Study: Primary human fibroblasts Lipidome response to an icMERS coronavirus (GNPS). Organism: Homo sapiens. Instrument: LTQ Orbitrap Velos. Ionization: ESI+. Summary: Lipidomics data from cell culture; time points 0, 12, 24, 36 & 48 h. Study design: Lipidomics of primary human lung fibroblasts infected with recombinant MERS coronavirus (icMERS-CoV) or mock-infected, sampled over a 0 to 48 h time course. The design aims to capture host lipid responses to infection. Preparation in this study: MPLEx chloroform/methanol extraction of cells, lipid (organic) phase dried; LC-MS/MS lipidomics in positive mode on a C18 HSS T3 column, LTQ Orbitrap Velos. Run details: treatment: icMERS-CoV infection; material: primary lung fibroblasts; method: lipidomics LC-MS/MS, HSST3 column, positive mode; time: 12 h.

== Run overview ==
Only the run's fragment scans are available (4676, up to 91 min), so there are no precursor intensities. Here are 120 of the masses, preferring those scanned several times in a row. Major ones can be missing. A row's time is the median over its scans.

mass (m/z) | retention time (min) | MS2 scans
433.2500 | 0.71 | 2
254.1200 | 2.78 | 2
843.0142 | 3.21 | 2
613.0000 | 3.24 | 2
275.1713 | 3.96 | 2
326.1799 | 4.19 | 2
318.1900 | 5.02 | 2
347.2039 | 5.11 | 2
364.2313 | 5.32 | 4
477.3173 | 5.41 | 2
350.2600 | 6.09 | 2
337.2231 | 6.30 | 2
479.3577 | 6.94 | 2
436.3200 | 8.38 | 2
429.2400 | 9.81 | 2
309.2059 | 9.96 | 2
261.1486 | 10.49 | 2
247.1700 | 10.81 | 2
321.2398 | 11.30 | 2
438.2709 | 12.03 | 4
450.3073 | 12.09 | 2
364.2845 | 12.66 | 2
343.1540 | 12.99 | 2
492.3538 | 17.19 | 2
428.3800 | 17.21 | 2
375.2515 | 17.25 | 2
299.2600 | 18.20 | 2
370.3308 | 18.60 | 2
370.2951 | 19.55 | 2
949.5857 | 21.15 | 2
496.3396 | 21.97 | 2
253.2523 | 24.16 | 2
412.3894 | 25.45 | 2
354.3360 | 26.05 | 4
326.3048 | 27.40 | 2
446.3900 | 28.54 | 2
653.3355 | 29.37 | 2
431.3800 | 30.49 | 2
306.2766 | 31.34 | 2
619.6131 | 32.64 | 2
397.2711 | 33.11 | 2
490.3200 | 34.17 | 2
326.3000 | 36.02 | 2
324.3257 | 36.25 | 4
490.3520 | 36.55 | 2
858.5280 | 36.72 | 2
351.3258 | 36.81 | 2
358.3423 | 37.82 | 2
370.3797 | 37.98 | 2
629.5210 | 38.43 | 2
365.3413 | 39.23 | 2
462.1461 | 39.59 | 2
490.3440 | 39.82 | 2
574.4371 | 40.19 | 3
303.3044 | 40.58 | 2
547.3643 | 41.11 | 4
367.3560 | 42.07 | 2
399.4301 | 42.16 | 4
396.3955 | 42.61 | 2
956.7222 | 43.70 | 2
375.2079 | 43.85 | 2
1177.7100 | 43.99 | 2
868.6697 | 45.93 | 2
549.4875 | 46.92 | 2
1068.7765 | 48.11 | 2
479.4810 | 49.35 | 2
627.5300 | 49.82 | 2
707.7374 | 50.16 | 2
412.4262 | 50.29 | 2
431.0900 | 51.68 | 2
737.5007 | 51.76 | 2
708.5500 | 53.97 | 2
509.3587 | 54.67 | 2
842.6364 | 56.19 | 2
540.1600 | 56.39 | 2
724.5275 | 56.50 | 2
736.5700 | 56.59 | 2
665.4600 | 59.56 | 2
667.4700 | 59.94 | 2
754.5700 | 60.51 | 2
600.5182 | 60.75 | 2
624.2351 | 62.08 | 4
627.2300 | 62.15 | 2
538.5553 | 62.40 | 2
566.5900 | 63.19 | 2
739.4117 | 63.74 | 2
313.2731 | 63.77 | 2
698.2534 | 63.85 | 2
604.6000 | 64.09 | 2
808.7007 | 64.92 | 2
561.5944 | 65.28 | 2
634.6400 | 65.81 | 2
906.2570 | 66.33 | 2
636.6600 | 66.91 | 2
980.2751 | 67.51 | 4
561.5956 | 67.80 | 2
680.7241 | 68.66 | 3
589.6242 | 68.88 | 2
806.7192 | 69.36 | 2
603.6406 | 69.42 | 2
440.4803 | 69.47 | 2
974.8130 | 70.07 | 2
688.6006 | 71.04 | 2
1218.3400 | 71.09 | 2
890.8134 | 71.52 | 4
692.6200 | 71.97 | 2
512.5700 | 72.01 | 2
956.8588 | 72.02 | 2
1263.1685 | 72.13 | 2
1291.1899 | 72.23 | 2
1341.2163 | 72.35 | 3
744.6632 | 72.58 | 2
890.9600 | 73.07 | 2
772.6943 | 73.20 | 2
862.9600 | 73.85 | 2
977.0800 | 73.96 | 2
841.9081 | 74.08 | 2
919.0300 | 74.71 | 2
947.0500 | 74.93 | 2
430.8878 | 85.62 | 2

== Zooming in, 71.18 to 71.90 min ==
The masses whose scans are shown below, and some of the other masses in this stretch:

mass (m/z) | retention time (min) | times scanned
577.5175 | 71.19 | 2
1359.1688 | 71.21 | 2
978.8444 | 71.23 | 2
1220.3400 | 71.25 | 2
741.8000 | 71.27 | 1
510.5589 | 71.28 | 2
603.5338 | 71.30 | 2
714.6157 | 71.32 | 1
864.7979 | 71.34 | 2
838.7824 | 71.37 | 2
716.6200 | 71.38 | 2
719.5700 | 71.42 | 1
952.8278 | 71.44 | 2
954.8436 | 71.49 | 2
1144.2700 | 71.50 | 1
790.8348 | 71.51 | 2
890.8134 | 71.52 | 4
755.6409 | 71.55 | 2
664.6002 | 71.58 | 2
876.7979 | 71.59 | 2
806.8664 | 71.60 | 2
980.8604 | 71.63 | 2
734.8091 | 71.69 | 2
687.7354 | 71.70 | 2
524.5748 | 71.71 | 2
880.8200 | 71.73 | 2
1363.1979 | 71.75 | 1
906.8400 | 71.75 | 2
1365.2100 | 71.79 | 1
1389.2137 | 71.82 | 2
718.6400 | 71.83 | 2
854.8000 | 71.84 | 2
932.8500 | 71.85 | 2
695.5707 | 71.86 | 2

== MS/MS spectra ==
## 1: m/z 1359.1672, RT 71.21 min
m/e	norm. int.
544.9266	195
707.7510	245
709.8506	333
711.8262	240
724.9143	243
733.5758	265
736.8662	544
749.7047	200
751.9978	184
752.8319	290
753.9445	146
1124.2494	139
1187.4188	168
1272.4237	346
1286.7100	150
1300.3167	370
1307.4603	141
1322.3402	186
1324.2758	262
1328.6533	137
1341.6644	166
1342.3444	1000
Tentative composition C94H152NO4+. This ion alone may not settle the call. Some main peaks are unassigned, so the spectrum may be mixed.

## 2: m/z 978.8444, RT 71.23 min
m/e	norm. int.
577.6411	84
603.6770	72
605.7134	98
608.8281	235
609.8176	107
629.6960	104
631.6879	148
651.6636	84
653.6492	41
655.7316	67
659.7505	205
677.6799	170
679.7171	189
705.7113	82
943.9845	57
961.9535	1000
Tentative composition C63H112NO6+. Some main peaks are unassigned, so the spectrum may be mixed.

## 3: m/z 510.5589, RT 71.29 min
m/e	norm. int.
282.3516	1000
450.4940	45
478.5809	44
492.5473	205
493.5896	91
Precursor loses H2O to 492.5473. Tentative composition C34H72NO+.

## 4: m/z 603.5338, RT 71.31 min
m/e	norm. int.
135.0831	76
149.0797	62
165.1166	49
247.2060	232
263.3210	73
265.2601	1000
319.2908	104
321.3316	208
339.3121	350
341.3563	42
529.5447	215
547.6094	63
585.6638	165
Tentative composition C39H71O4+.

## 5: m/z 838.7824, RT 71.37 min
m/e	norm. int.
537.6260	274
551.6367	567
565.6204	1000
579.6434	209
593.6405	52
Ion formula C52H104NO6+; adduct and structure open. A better scan would help confirm this.

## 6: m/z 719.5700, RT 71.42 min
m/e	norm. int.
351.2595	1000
Tentative composition C49H76NaO2+. This ion alone may not settle the call. Some main peaks are unassigned, so the spectrum may be mixed.

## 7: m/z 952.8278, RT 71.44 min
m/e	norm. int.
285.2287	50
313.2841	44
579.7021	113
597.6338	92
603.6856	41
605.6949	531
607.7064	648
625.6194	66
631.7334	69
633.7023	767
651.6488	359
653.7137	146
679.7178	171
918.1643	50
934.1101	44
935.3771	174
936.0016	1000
Tentative composition C61H110NO6+.

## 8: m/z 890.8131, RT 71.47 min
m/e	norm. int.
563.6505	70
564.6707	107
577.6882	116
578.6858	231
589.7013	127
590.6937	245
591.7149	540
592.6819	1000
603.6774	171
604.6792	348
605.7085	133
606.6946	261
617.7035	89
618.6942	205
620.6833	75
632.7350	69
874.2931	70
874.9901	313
Tentative composition C56H108NO6+.

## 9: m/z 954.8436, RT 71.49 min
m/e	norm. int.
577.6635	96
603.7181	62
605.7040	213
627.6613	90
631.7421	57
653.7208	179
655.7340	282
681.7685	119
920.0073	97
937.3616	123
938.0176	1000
Tentative composition C61H112NO6+. Some main peaks are unassigned, so the spectrum may be mixed.

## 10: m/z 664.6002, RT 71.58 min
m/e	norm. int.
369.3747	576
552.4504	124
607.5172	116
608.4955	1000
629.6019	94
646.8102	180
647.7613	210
Likely inorganic or metal-containing ion. A better scan would help confirm this. (p = 0.69)

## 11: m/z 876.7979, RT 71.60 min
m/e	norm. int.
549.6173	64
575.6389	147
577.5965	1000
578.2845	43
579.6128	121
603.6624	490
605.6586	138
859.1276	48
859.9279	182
Ion formula C55H106NO6+; adduct and structure open. A better scan would help confirm this.

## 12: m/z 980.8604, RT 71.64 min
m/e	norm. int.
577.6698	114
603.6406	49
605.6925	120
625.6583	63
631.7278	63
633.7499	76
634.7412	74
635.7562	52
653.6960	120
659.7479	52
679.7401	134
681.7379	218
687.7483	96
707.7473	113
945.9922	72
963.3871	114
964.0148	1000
Tentative composition C63H114NO6+. Some main peaks are unassigned, so the spectrum may be mixed.

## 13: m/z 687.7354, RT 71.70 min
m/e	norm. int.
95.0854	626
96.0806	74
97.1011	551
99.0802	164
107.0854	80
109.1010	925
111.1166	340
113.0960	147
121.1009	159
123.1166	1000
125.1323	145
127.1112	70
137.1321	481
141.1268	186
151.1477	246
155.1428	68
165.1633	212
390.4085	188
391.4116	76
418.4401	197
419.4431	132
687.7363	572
Fragments with one fitting formula: 137.1321 C10H17+, 123.1166 C9H15+, 109.1010 C8H13+, 97.1011 C7H13+, 95.0854 C7H11+. Candidate ion formulas, none certain: C48H95O+, score 0.34. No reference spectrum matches.

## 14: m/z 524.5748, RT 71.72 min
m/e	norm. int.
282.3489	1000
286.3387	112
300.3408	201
Ion formula C35H74NO+; adduct and structure open. A better scan would help confirm this.

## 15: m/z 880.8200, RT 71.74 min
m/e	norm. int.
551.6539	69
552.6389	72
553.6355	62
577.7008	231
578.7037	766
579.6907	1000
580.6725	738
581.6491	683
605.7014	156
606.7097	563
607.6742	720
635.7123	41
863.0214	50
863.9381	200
Tentative composition C55H108NO6+. What was isolated is the M+2 isotope of that ion.

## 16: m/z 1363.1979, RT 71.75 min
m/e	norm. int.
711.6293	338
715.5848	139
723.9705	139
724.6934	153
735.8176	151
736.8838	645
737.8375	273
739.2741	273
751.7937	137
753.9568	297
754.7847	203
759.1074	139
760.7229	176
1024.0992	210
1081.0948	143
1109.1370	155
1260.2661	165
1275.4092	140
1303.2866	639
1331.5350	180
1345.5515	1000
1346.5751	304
Tentative composition C94H156NO4+. This ion alone may not settle the call. Some main peaks are unassigned, so the spectrum may be mixed.

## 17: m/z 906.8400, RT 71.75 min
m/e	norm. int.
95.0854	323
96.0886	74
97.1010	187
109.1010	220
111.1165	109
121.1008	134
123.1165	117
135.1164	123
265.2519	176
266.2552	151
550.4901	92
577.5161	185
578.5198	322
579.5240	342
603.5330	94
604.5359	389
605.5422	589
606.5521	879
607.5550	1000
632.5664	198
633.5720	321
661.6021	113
Tentative composition C57H112NO6+. A better scan would help confirm this. (p = 0.85)

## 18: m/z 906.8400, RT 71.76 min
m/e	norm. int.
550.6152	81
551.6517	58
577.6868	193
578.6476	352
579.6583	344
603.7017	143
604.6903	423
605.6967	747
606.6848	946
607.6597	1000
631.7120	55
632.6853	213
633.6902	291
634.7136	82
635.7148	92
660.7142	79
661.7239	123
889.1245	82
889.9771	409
Tentative composition C57H112NO6+. (p = 0.85) Class: Glycerolipids. A better scan would help confirm this.

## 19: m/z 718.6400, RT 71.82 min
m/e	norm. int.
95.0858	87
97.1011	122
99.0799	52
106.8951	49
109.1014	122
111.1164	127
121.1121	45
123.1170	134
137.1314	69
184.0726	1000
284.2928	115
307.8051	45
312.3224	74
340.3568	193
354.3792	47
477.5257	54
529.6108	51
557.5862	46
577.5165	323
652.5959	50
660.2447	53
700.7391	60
Fragments with one fitting formula: 123.1170 C9H15+, 111.1164 C8H15+, 109.1014 C8H13+, 97.1011 C7H13+, 95.0858 C7H11+. Formula: undetermined. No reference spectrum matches.

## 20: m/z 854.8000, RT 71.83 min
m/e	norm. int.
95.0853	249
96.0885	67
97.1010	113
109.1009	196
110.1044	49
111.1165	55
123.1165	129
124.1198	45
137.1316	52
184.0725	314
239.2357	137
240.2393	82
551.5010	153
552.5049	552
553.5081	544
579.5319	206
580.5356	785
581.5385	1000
Fragments with one fitting formula: 123.1165 C9H15+, 111.1165 C8H15+, 109.1009 C8H13+, 97.1010 C7H13+, 95.0853 C7H11+. Formula: undetermined. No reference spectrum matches.

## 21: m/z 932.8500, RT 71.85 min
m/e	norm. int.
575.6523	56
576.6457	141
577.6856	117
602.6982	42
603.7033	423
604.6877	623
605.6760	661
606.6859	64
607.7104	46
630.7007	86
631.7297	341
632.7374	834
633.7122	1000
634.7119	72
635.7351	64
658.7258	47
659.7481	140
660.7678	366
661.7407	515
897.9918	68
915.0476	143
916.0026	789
Tentative composition C59H112NO6+. What was isolated is the M+2 isotope of that ion.

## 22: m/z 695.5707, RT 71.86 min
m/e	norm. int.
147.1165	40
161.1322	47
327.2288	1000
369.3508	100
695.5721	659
Likely the lipid CE 20:4 (C47H76O2, [M+Na]+). (p = 0.80)

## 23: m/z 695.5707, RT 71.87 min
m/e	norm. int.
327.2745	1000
Ion formula C47H76NaO2+; adduct and structure open. A better scan would help confirm this. Some main peaks are unassigned, so the spectrum may be mixed.

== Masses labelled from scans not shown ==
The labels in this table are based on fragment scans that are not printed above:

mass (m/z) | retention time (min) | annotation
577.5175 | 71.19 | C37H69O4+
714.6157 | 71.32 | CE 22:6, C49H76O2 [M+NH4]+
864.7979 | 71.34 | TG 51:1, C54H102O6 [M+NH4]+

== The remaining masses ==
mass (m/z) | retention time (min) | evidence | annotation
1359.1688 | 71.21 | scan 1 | tentatively C94H152NO4+ (the spectrum may be mixed)
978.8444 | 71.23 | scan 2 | tentatively C63H112NO6+ (the spectrum may be mixed)
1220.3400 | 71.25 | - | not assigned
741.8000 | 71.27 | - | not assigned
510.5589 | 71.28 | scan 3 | tentatively C34H72NO+
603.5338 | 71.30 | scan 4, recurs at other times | tentatively C39H71O4+ (perhaps background, or a peak's tail)
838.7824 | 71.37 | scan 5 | probably C52H104NO6+
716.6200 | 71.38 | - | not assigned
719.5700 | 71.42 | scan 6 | tentatively C49H76NaO2+ (the spectrum may be mixed)
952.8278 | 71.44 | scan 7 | tentatively C61H110NO6+
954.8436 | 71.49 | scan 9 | tentatively C61H112NO6+ (the spectrum may be mixed)
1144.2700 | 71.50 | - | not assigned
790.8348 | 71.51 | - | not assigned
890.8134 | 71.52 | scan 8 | tentatively C56H108NO6+
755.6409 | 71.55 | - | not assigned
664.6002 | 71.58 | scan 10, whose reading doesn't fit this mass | not assigned
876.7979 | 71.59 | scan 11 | probably C55H106NO6+
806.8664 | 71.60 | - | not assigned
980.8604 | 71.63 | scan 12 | tentatively C63H114NO6+ (the spectrum may be mixed)
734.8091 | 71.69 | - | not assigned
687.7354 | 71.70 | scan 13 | not assigned
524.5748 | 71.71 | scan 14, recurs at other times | probably C35H74NO+ (perhaps background, or a peak's tail)
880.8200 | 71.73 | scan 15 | perhaps an isotope peak of C55H108NO6+
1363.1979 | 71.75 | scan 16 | tentatively C94H156NO4+ (the spectrum may be mixed)
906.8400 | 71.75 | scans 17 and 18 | tentatively C57H112NO6+
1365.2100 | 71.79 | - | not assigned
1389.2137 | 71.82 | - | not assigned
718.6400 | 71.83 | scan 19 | not assigned
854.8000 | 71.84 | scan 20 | not assigned
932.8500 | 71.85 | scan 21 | perhaps an isotope peak of C59H112NO6+
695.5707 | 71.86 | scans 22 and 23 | likely CE 20:4, C47H76O2 [M+Na]+